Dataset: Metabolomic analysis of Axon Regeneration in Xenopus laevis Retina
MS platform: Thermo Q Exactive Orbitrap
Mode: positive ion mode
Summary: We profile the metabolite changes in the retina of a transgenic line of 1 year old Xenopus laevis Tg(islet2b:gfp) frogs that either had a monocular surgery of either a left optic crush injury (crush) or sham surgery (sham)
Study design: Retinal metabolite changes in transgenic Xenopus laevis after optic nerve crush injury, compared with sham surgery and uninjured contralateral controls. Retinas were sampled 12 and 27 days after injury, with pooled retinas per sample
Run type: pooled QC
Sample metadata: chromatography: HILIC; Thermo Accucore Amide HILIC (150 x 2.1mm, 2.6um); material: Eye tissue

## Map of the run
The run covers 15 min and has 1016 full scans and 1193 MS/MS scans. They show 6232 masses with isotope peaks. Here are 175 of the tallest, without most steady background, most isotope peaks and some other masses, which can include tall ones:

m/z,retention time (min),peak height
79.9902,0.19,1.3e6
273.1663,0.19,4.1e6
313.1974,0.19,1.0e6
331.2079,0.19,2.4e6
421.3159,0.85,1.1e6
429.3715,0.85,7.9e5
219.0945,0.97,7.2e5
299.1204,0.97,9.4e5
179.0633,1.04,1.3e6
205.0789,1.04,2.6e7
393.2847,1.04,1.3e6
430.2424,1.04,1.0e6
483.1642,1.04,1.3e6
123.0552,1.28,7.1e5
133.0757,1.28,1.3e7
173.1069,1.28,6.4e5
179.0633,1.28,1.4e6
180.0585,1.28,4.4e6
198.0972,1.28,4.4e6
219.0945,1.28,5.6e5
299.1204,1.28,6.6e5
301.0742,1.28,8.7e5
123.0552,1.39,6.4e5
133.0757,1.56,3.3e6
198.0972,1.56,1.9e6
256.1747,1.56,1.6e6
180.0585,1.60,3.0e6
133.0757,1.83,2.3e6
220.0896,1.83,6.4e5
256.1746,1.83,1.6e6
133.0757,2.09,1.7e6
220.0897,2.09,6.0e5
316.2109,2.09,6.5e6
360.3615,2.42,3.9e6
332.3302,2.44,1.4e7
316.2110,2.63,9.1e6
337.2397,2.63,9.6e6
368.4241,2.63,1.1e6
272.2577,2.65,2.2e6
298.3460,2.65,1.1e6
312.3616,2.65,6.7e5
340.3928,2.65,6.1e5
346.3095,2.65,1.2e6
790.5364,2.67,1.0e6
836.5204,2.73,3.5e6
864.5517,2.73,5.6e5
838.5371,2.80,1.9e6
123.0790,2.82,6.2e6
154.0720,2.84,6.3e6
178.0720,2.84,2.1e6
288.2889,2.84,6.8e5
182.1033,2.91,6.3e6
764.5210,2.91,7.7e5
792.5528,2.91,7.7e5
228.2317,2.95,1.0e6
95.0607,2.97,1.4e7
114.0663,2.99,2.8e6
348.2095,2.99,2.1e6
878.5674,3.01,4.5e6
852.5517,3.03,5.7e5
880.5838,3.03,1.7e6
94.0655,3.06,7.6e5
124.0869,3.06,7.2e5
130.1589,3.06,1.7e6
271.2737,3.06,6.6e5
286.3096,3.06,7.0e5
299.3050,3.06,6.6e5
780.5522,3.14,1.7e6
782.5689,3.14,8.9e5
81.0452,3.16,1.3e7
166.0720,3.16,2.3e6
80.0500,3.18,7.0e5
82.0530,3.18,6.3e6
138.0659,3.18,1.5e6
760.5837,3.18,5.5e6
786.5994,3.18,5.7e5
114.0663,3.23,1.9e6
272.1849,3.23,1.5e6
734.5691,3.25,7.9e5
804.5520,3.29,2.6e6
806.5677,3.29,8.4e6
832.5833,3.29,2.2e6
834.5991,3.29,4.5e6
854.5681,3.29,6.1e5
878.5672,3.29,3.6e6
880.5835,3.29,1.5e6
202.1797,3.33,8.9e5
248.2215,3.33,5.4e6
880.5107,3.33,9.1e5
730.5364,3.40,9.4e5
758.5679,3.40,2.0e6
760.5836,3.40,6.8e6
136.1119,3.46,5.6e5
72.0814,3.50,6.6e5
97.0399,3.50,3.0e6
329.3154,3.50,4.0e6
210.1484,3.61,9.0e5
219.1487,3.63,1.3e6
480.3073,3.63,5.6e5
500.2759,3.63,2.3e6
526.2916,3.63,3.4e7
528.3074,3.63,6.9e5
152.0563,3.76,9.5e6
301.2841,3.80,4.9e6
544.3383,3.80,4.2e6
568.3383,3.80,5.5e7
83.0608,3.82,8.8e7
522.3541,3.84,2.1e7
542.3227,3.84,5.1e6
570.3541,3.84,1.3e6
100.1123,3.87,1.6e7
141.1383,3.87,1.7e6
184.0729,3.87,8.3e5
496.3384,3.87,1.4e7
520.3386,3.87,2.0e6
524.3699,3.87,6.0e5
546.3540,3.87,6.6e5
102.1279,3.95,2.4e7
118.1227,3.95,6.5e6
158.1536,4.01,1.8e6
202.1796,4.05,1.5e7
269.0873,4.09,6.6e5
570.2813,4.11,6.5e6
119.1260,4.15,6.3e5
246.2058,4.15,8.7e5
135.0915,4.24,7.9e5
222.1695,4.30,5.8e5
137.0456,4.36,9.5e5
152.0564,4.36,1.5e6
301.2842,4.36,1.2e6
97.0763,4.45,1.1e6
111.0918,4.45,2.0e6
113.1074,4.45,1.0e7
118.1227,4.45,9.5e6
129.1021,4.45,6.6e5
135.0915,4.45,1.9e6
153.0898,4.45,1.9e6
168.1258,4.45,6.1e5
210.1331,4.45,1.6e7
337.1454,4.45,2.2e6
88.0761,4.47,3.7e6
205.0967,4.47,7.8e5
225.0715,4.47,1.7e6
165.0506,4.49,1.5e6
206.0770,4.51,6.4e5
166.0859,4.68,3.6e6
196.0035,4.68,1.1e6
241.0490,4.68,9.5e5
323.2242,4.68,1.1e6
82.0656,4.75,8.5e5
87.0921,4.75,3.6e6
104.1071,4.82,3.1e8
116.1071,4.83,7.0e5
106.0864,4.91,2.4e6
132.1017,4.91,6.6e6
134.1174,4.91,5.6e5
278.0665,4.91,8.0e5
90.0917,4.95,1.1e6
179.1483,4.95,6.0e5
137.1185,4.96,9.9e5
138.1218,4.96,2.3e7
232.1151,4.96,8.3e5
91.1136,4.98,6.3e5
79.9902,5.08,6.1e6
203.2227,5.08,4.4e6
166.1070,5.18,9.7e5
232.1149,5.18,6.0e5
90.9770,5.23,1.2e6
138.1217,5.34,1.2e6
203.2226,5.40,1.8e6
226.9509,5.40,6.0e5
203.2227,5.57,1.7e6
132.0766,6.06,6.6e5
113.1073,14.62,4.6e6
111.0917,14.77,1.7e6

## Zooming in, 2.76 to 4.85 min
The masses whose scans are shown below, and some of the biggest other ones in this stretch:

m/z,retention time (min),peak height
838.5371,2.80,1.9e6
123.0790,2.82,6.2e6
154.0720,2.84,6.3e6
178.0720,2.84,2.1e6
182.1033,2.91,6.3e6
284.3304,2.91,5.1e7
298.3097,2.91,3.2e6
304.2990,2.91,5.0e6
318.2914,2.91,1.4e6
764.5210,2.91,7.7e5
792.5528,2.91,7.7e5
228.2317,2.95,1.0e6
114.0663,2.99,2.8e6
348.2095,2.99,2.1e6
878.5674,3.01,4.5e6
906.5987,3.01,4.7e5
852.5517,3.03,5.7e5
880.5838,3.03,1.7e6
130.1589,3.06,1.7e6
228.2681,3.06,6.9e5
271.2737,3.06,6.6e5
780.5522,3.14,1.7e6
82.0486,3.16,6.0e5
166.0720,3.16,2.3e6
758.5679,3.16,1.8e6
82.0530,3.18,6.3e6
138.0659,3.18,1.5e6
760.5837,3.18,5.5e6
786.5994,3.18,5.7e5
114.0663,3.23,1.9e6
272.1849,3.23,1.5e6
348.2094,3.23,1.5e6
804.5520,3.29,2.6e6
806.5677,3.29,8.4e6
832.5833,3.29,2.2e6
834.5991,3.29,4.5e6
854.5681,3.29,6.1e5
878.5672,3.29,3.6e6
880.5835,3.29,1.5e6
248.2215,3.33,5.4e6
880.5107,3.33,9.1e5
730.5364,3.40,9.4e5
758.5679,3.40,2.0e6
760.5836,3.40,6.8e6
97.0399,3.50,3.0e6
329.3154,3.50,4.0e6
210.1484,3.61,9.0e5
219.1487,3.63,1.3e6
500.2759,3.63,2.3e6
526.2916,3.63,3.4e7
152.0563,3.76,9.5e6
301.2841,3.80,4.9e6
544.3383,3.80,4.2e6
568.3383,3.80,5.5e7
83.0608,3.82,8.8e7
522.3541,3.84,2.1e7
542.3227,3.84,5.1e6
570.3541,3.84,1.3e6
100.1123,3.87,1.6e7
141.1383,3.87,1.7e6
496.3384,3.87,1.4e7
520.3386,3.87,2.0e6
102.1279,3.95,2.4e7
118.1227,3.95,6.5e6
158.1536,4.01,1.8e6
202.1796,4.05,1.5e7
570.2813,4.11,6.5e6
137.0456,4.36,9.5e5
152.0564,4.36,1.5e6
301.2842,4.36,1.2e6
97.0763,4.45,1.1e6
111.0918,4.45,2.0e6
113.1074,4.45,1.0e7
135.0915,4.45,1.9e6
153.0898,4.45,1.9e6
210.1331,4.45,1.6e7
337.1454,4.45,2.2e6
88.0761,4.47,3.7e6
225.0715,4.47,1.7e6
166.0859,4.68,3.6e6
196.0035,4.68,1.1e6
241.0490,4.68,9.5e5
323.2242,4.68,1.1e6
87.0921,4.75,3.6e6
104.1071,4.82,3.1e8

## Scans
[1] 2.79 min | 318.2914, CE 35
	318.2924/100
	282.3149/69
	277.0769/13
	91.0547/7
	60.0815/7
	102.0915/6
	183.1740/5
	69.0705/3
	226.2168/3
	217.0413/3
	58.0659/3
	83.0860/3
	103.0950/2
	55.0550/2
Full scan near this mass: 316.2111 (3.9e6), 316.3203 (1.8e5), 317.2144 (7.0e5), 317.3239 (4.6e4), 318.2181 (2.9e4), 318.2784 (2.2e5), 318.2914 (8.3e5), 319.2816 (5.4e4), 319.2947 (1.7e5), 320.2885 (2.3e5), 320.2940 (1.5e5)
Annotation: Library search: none. No confident formula. Neutral losses: HCl to 282.3149. Small ions: 102.0915 C5H12NO+, 91.0547 C7H7+.

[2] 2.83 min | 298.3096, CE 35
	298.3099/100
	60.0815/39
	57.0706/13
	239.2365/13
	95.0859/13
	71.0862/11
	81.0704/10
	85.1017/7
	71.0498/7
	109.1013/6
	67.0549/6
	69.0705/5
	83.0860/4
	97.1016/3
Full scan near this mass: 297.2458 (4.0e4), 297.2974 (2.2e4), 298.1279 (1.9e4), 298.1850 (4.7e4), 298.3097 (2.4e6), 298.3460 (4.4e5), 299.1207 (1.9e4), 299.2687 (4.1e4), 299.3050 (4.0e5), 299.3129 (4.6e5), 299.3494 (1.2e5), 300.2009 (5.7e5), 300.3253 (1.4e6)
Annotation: C19H40NO+; most likely C19H40NO as [M]+. No structure assigned.
Annotated peaks:
298.3099 C19H40NO+ precursor
239.2365 C16H31O+
109.1013 C8H13+
97.1016 C7H13+
95.0859 C7H11+
85.1017 C6H13+
83.0860 C6H11+
81.0704 C6H9+
71.0862 C5H11+
71.0498 C4H7O+
69.0705 C5H9+
67.0549 C5H7+
60.0815 C3H10N+
57.0706 C4H9+
Candidates for C19H40NO [M]+, with the chance of each:
CCCCCCCCCCCCC(=O)CCC[N+](C)(C)C (in silico): 15%
trimethyl(5-oxohexadecyl)azanium, CCCCCCCCCCCC(=O)CCCC[N+](C)(C)C: 5%
not listed: 80%

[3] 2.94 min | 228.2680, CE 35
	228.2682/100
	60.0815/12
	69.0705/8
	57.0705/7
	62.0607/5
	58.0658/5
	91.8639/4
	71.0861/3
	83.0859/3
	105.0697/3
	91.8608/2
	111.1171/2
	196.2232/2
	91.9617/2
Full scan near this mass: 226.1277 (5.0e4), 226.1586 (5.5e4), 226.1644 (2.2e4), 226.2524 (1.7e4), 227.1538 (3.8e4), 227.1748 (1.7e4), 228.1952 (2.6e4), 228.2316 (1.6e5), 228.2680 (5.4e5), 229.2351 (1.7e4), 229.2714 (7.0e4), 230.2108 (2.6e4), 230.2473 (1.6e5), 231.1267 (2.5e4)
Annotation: Composition C15H34N+; not identified further.
Annotated peaks:
228.2682 C15H34N+ precursor
111.1171 C8H15+
83.0859 C6H11+
71.0861 C5H11+
69.0705 C5H9+
60.0815 C3H10N+
58.0658 C3H8N+
57.0705 C4H9+

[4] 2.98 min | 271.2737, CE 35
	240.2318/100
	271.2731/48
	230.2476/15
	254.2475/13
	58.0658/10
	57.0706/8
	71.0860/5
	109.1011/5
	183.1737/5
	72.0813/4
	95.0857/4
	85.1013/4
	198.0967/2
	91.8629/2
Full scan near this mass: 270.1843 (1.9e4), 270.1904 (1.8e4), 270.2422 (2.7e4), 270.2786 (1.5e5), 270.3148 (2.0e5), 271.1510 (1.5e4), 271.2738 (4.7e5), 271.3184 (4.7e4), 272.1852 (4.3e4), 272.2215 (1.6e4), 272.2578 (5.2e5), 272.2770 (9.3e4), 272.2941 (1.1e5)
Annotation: Tentatively N-[3-(methylamino)propyl]dodecanamide, CCCCCCCCCCCC(=O)NCCCNC or a related isomer (C16H34N2O, [M+H]+).
Annotated peaks:
271.2731 C16H35N2O+ precursor
254.2475 C16H32NO+
240.2318 C15H30NO+
230.2476 C14H32NO+
109.1011 C8H13+
95.0857 C7H11+
72.0813 C4H10N+
71.0860 C5H11+
58.0658 C3H8N+
57.0706 C4H9+

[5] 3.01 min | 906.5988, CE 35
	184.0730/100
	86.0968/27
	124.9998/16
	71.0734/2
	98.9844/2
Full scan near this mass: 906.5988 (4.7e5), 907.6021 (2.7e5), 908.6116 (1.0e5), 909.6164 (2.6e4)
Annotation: phosphatidylcholine; PC 46:12; C54H84NO8P; [M+H]+. Sum composition; the individual chains are not resolved.
Annotated peaks:
184.0730 C5H15NO4P+
124.9998 C2H6O4P+
86.0968 C5H12N+

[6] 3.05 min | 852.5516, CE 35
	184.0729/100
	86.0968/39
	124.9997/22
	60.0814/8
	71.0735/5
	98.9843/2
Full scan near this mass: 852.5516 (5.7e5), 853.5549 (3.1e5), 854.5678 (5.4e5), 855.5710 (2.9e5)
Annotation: [M+H]+ of PC 42:11, C50H78NO8P (rule-based lipid annotation).
Annotated peaks:
184.0729 C5H15NO4P+
124.9997 C2H6O4P+
86.0968 C5H12N+
60.0814 C3H10N+

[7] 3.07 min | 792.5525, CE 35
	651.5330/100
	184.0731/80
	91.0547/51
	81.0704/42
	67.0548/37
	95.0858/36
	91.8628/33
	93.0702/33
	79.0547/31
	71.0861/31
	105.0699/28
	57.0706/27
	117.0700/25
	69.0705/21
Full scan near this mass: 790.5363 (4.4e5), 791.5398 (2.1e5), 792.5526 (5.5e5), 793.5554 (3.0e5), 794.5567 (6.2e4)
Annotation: Composition C45H79NO8P+; not identified further. Likely class: Glycerophospholipids.
Annotated peaks:
184.0731 C5H15NO4P+
117.0700 C9H9+
105.0699 C8H9+
95.0858 C7H11+
93.0702 C7H9+
91.0547 C7H7+
81.0704 C6H9+
79.0547 C6H7+
71.0861 C5H11+
69.0705 C5H9+
67.0548 C5H7+
57.0706 C4H9+

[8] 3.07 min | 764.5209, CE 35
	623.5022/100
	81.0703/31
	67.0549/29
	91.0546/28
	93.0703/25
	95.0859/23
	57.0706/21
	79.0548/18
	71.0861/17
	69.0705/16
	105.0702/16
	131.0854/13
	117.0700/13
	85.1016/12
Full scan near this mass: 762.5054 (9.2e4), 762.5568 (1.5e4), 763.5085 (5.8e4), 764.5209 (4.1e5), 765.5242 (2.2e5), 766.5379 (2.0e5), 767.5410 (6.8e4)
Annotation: phosphatidylethanolamine; PE 38:6; C43H74NO8P; [M+H]+.
Annotated peaks:
131.0854 C10H11+
117.0700 C9H9+
105.0702 C8H9+
95.0859 C7H11+
93.0703 C7H9+
91.0546 C7H7+
85.1016 C6H13+
81.0703 C6H9+
79.0548 C6H7+
71.0861 C5H11+
69.0705 C5H9+
67.0549 C5H7+
57.0706 C4H9+

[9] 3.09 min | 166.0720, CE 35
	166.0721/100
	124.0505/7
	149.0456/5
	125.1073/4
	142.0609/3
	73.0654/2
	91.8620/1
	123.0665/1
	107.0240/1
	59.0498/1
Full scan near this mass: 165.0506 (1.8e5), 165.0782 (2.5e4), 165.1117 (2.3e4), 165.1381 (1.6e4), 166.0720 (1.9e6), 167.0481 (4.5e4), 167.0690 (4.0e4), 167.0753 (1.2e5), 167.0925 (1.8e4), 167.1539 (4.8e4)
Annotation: C6H8N5O+; most likely C6H7N5O as [M+H]+. No structure assigned.
Annotated peaks:
166.0721 C6H8N5O+ precursor
149.0456 C6H5N4O+
124.0505 C5H6N3O+
123.0665 C5H7N4+
107.0240 C5H3N2O+
Candidates for C6H7N5O [M+H]+, with the chance of each:
7-MeG, Cn1cnc2nc(N)nc(O)c21: 24%
9-Methylguanine, Cn1cnc2c(O)nc(N)nc21: 10%
not listed: 66%

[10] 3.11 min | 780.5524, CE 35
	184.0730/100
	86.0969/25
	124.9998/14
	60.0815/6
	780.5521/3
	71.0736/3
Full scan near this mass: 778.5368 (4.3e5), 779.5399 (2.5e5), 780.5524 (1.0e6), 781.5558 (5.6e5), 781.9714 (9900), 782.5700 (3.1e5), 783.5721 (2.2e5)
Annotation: phosphatidylcholine; PC 36:5; C44H78NO8P; [M+H]+. Only the total of carbons and double bonds is known.
Annotated peaks:
780.5521 C44H79NO8P+ precursor
184.0730 C5H15NO4P+
124.9998 C2H6O4P+
86.0969 C5H12N+
60.0815 C3H10N+

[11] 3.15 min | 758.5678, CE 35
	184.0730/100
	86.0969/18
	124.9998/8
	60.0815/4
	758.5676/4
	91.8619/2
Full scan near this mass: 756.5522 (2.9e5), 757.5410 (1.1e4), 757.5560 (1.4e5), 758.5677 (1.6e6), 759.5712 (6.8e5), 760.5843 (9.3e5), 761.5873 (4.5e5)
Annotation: Lipid: PC 34:2 (C42H80NO8P, [M+H]+).
Annotated peaks:
758.5676 C42H81NO8P+ precursor
184.0730 C5H15NO4P+
124.9998 C2H6O4P+
86.0969 C5H12N+

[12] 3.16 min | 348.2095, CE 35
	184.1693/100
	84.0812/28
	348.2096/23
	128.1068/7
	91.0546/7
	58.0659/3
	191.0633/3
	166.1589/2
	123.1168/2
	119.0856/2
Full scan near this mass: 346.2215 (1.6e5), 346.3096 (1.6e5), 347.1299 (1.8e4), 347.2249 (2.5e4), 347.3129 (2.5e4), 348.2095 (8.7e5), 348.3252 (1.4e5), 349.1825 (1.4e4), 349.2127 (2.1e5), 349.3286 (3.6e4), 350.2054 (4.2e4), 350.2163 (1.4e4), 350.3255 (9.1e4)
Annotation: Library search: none. No confident formula. Small ions: 128.1068 C7H14NO+, 91.0546 C7H7+, 84.0812 C5H10N+. Possible markers: 84.0812 (lysine or pipecolate immonium).

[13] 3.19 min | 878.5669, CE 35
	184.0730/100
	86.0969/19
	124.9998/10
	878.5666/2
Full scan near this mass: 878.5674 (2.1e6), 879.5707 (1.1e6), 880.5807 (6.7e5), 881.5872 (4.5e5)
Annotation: phosphatidylcholine; PC 44:12; C52H80NO8P; [M+H]+.
Annotated peaks:
878.5666 C52H81NO8P+ precursor
184.0730 C5H15NO4P+
124.9998 C2H6O4P+
86.0969 C5H12N+

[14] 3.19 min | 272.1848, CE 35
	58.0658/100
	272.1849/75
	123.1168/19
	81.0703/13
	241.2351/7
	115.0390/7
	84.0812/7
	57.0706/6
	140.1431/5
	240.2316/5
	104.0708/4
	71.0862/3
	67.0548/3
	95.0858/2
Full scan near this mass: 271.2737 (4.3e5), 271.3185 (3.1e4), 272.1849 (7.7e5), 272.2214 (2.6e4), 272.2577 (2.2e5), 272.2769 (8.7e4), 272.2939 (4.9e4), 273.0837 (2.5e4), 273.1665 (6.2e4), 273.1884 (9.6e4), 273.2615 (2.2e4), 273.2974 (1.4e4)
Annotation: C14H26NO4+; most likely C14H25NO4 as [M+H]+. No structure assigned.
Annotated peaks:
272.1849 C14H26NO4+ precursor
140.1431 C9H18N+
123.1168 C9H15+
115.0390 C5H7O3+
84.0812 C5H10N+
81.0703 C6H9+
58.0658 C3H8N+
57.0706 C4H9+
Candidates for C14H25NO4 [M+H]+, with the chance of each:
COC(=O)CCC(=O)OC1CC(C)(C)NC(C)(C)C1: 25%
CC1(C)CC(OC(=O)CCCC(=O)O)CC(C)(C)N1: 23%
CC(CC(=O)OC1CC(C)(C)NC(C)(C)C1)C(=O)O: 4%
not listed: 48%

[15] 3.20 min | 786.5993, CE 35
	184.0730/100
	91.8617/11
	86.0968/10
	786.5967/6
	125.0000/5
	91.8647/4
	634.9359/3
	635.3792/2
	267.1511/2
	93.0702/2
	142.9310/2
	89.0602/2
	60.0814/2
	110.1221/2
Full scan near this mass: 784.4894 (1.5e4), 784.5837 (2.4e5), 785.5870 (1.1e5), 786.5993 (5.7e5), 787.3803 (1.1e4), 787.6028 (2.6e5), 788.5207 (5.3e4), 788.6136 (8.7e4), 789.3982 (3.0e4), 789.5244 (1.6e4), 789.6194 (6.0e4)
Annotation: [M+H]+ of PC 36:2, C44H84NO8P (rule-based lipid annotation).
Annotated peaks:
786.5967 C44H85NO8P+ precursor
184.0730 C5H15NO4P+
125.0000 C2H6O4P+
86.0968 C5H12N+

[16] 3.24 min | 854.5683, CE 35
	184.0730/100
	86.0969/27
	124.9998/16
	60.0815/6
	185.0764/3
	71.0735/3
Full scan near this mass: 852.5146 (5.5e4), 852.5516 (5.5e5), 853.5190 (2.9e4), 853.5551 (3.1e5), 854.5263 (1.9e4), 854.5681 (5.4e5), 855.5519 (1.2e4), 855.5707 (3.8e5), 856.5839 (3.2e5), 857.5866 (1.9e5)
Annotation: [M+H]+ of PC 42:10, C50H80NO8P.
Annotated peaks:
184.0730 C5H15NO4P+
124.9998 C2H6O4P+
86.0969 C5H12N+
60.0815 C3H10N+

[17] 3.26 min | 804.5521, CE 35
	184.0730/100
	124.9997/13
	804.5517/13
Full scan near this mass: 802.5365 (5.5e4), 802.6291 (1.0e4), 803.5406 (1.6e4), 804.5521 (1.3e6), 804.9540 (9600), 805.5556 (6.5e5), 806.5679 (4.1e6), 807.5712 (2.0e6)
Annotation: [M+H]+ of PC 38:7, C46H78NO8P.
Annotated peaks:
804.5517 C46H79NO8P+ precursor
184.0730 C5H15NO4P+
124.9997 C2H6O4P+

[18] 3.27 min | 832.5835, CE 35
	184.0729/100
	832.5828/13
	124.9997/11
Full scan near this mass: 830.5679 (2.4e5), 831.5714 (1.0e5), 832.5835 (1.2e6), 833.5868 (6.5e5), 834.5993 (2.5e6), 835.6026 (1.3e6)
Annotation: C48H83NO8P+; most likely C48H82NO8P as [M+H]+. No structure assigned. Likely class: Glycerophospholipids.
Annotated peaks:
832.5828 C48H83NO8P+ precursor
184.0729 C5H15NO4P+
124.9997 C2H6O4P+

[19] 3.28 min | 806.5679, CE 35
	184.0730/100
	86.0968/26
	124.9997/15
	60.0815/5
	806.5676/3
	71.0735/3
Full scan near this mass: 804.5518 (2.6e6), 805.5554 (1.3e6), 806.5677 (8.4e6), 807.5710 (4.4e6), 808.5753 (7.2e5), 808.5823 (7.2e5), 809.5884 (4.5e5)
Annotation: Lipid: PC 38:6 (C46H80NO8P, [M+H]+).
Annotated peaks:
806.5676 C46H81NO8P+ precursor
184.0730 C5H15NO4P+
124.9997 C2H6O4P+
86.0968 C5H12N+
60.0815 C3H10N+

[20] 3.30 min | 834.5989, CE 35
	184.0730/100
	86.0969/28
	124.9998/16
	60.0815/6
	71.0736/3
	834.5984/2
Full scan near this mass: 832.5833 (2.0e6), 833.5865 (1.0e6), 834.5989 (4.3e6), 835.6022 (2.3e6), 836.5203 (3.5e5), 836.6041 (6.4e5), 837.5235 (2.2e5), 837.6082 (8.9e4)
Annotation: phosphatidylcholine; PC 40:6; C48H84NO8P; [M+H]+. Sum composition; the individual chains are not resolved.
Annotated peaks:
834.5984 C48H85NO8P+ precursor
184.0730 C5H15NO4P+
124.9998 C2H6O4P+
86.0969 C5H12N+
60.0815 C3H10N+

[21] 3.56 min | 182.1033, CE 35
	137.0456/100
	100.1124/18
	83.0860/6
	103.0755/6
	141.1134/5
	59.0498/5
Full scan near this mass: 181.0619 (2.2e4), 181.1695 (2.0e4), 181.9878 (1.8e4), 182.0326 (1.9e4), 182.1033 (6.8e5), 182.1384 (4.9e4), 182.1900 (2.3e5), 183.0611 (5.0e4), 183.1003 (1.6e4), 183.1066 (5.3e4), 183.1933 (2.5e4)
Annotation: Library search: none. No confident formula. Neutral losses: C2H7N to 137.0456. Small ions: 137.0456 C5H5N4O+, 103.0755 C5H11O2+.

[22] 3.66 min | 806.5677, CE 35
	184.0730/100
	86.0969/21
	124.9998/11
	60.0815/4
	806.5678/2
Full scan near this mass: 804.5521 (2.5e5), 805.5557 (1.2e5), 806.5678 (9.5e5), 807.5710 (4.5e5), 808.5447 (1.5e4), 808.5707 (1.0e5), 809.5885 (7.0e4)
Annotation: Level 3: PC 38:6 | C46H80NO8P | [M+H]+.
Annotated peaks:
806.5678 C46H81NO8P+ precursor
184.0730 C5H15NO4P+
124.9998 C2H6O4P+
86.0969 C5H12N+
60.0815 C3H10N+

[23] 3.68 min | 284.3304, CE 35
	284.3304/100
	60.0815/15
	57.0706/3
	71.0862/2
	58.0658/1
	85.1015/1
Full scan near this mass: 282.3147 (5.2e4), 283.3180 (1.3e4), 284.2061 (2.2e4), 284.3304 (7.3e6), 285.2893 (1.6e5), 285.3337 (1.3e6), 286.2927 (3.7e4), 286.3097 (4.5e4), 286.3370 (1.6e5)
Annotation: C19H42N+; most likely C19H42N as [M]+. No structure assigned.
Annotated peaks:
284.3304 C19H42N+ precursor
85.1015 C6H13+
71.0862 C5H11+
60.0815 C3H10N+
58.0658 C3H8N+
57.0706 C4H9+
Candidates for C19H42N [M]+, with the chance of each:
cetrimonium, CCCCCCCCCCCCCCCC[N+](C)(C)C: 14%
not listed: 86%

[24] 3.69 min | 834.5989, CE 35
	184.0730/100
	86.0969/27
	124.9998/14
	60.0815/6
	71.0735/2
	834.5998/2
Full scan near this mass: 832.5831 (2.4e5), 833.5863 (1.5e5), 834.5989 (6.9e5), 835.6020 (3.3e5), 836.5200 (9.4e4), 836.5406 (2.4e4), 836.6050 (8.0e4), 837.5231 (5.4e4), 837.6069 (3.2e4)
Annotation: Fragments are those of a phosphatidylcholine. Mass fits PC 40:6, C48H84NO8P, as [M+H]+. Only the total of carbons and double bonds is known.
Annotated peaks:
834.5998 C48H85NO8P+ precursor
184.0730 C5H15NO4P+
124.9998 C2H6O4P+
86.0969 C5H12N+
60.0815 C3H10N+

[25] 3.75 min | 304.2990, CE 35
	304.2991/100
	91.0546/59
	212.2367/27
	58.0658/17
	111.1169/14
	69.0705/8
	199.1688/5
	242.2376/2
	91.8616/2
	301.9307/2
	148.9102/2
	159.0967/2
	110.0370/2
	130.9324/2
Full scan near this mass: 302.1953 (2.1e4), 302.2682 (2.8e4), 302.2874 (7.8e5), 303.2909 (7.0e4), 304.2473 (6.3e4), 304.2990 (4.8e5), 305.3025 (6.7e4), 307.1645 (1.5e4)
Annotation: [M]+ of C21H38N: Benzododecinium, CCCCCCCCCCCC[N+](C)(C)Cc1ccccc1, or an isomer much like it.
Annotated peaks:
304.2991 C21H38N+ precursor
212.2367 C14H30N+
111.1169 C8H15+
91.0546 C7H7+
69.0705 C5H9+
58.0658 C3H8N+

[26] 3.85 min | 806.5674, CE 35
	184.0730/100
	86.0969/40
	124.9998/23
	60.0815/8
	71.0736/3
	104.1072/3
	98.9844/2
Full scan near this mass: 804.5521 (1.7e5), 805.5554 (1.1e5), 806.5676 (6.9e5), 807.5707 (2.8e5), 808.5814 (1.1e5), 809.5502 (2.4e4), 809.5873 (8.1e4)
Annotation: phosphatidylcholine; PC 38:6; C46H80NO8P; [M+H]+. Only the total of carbons and double bonds is known.
Annotated peaks:
184.0730 C5H15NO4P+
124.9998 C2H6O4P+
86.0969 C5H12N+
60.0815 C3H10N+

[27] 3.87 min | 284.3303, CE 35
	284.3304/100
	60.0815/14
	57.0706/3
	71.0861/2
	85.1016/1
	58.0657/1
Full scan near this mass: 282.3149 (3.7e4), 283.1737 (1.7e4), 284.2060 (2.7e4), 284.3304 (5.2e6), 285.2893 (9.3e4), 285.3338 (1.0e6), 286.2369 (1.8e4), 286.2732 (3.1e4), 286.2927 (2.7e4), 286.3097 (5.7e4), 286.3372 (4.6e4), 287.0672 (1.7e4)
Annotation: C19H42N+; most likely C19H42N as [M]+. No structure assigned. Likely class: Organonitrogen compounds.
Annotated peaks:
284.3304 C19H42N+ precursor
85.1016 C6H13+
71.0861 C5H11+
60.0815 C3H10N+
58.0657 C3H8N+
57.0706 C4H9+
Candidates for C19H42N [M]+, with the chance of each:
cetrimonium, CCCCCCCCCCCCCCCC[N+](C)(C)C: 14%
not listed: 86%

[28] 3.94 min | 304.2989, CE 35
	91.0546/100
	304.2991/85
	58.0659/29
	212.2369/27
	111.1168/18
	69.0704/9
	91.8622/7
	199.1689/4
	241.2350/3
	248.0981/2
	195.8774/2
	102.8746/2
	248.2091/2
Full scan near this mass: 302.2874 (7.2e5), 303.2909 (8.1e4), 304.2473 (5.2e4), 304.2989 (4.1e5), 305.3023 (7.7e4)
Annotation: [M]+ of C21H38N: Benzododecinium, CCCCCCCCCCCC[N+](C)(C)Cc1ccccc1, or an isomer much like it.
Annotated peaks:
304.2991 C21H38N+ precursor
212.2369 C14H30N+
111.1168 C8H15+
91.0546 C7H7+
69.0704 C5H9+
58.0659 C3H8N+

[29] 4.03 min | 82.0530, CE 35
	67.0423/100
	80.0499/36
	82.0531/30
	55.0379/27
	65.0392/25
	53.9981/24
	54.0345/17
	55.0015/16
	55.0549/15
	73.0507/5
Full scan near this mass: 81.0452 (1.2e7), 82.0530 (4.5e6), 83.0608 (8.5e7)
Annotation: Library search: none. No confident formula.

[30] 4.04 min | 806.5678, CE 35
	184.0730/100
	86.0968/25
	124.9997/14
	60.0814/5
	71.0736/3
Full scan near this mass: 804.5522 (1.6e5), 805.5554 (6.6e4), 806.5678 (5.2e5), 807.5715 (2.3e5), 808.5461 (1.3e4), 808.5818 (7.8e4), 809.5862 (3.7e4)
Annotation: PC 38:6, C46H80NO8P, [M+H]+; phosphatidylcholine by its class-specific fragments. Only the total of carbons and double bonds is known.
Annotated peaks:
184.0730 C5H15NO4P+
124.9997 C2H6O4P+
86.0968 C5H12N+
60.0814 C3H10N+

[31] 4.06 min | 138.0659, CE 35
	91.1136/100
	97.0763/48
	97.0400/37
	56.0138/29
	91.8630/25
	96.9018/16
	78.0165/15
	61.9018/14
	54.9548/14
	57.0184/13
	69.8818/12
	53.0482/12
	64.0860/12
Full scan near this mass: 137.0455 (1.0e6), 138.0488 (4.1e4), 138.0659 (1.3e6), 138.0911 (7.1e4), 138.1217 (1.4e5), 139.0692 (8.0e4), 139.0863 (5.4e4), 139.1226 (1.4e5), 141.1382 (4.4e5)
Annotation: Ion formula probably C6H8N3O+. This spectrum alone may not be enough to confirm it.

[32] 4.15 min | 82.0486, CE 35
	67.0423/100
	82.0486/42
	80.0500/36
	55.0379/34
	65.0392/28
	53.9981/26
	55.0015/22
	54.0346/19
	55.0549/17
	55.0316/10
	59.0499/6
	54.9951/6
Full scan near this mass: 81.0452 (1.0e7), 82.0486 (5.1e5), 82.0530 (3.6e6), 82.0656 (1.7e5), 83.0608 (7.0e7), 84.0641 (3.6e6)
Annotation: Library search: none. No confident formula. Neutral losses: HCN to 55.0379. The spectrum may be mixed.

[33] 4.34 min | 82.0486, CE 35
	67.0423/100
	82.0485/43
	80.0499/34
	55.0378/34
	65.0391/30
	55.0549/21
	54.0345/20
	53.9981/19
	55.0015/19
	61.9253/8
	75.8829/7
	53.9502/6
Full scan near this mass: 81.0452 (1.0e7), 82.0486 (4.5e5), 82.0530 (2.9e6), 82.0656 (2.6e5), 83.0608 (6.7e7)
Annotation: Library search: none. No confident formula. Neutral losses: HCN to 55.0378. The spectrum may be mixed.

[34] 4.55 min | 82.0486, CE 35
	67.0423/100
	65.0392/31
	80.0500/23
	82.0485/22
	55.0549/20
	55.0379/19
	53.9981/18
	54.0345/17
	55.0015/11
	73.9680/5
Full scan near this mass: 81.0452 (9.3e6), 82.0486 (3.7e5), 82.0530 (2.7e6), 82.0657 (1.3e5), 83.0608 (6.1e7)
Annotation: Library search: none. No confident formula. The spectrum may be mixed.

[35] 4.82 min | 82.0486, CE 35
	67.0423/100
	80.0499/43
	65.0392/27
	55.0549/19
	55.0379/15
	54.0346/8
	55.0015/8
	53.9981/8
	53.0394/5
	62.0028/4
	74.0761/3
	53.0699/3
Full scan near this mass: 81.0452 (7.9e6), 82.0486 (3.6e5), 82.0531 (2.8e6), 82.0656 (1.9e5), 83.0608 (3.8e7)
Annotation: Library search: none. No confident formula. The spectrum may be mixed.

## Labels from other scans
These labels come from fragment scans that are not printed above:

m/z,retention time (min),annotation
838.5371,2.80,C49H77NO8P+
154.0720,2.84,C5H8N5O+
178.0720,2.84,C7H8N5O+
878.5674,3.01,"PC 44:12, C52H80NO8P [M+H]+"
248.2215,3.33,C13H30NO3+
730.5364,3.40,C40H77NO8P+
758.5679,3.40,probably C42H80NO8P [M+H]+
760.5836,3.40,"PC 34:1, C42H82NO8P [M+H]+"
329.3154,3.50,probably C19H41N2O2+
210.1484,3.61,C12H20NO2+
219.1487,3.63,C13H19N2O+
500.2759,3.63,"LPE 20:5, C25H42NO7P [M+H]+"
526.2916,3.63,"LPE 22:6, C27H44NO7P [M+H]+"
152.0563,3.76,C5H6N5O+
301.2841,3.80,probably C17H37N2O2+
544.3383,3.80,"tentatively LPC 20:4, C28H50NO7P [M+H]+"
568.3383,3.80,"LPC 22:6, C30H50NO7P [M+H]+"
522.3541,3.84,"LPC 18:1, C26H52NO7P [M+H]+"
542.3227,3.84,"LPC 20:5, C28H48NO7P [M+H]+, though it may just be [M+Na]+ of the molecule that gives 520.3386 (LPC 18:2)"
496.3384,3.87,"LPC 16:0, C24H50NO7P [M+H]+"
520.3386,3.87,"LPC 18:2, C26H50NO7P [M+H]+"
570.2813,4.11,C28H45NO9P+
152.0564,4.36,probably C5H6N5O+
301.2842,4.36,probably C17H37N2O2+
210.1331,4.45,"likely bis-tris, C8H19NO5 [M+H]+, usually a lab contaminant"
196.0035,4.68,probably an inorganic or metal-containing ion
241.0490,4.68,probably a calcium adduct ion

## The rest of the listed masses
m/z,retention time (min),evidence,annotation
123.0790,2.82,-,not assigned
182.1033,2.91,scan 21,not assigned
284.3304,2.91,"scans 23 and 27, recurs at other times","probably C19H42N [M]+ (perhaps background, or a peak's tail)"
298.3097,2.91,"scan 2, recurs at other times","probably C19H40NO [M]+ (perhaps background, or a peak's tail)"
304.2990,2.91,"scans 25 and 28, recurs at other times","Benzododecinium or an isomer, C21H38N [M]+, usually a lab contaminant (perhaps background, or a peak's tail)"
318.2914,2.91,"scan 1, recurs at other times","not assigned (perhaps background, or a peak's tail)"
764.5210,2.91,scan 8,"PE 38:6, C43H74NO8P [M+H]+"
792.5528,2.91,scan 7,C45H79NO8P+
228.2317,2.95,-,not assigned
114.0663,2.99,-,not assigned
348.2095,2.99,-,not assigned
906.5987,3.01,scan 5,"PC 46:12, C54H84NO8P [M+H]+"
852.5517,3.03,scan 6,"PC 42:11, C50H78NO8P [M+H]+"
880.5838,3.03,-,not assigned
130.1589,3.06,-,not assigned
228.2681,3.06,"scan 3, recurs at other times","C15H34N+ (perhaps background, or a peak's tail)"
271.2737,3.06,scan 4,"tentatively N-[3-(methylamino)propyl]dodecanamide or an isomer, C16H34N2O [M+H]+, usually a lab contaminant"
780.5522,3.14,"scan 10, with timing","PC 36:5, C44H78NO8P [M+H]+, though it may just be [M+Na]+ of the molecule that gives 758.5679 (PC 34:2)"
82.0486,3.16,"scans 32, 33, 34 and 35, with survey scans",probably an isotope peak of 80.0500
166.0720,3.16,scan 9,probably C6H7N5O [M+H]+
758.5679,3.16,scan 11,"PC 34:2, C42H80NO8P [M+H]+"
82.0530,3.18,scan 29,not assigned
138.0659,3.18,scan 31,tentatively C6H8N3O+
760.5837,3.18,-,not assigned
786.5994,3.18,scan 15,"PC 36:2, C44H84NO8P [M+H]+"
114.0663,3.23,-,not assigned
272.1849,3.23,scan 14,probably C14H25NO4 [M+H]+
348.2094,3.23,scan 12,not assigned
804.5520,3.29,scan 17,"PC 38:7, C46H78NO8P [M+H]+"
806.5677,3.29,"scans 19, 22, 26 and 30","PC 38:6, C46H80NO8P [M+H]+"
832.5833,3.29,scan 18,probably C48H82NO8P [M+H]+
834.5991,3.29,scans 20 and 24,"PC 40:6, C48H84NO8P [M+H]+"
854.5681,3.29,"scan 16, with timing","PC 42:10, C50H80NO8P [M+H]+, though it may just be [M+Na]+ of the molecule that gives 832.5833 (C48H82NO8P)"
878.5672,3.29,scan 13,"PC 44:12, C52H80NO8P [M+H]+"
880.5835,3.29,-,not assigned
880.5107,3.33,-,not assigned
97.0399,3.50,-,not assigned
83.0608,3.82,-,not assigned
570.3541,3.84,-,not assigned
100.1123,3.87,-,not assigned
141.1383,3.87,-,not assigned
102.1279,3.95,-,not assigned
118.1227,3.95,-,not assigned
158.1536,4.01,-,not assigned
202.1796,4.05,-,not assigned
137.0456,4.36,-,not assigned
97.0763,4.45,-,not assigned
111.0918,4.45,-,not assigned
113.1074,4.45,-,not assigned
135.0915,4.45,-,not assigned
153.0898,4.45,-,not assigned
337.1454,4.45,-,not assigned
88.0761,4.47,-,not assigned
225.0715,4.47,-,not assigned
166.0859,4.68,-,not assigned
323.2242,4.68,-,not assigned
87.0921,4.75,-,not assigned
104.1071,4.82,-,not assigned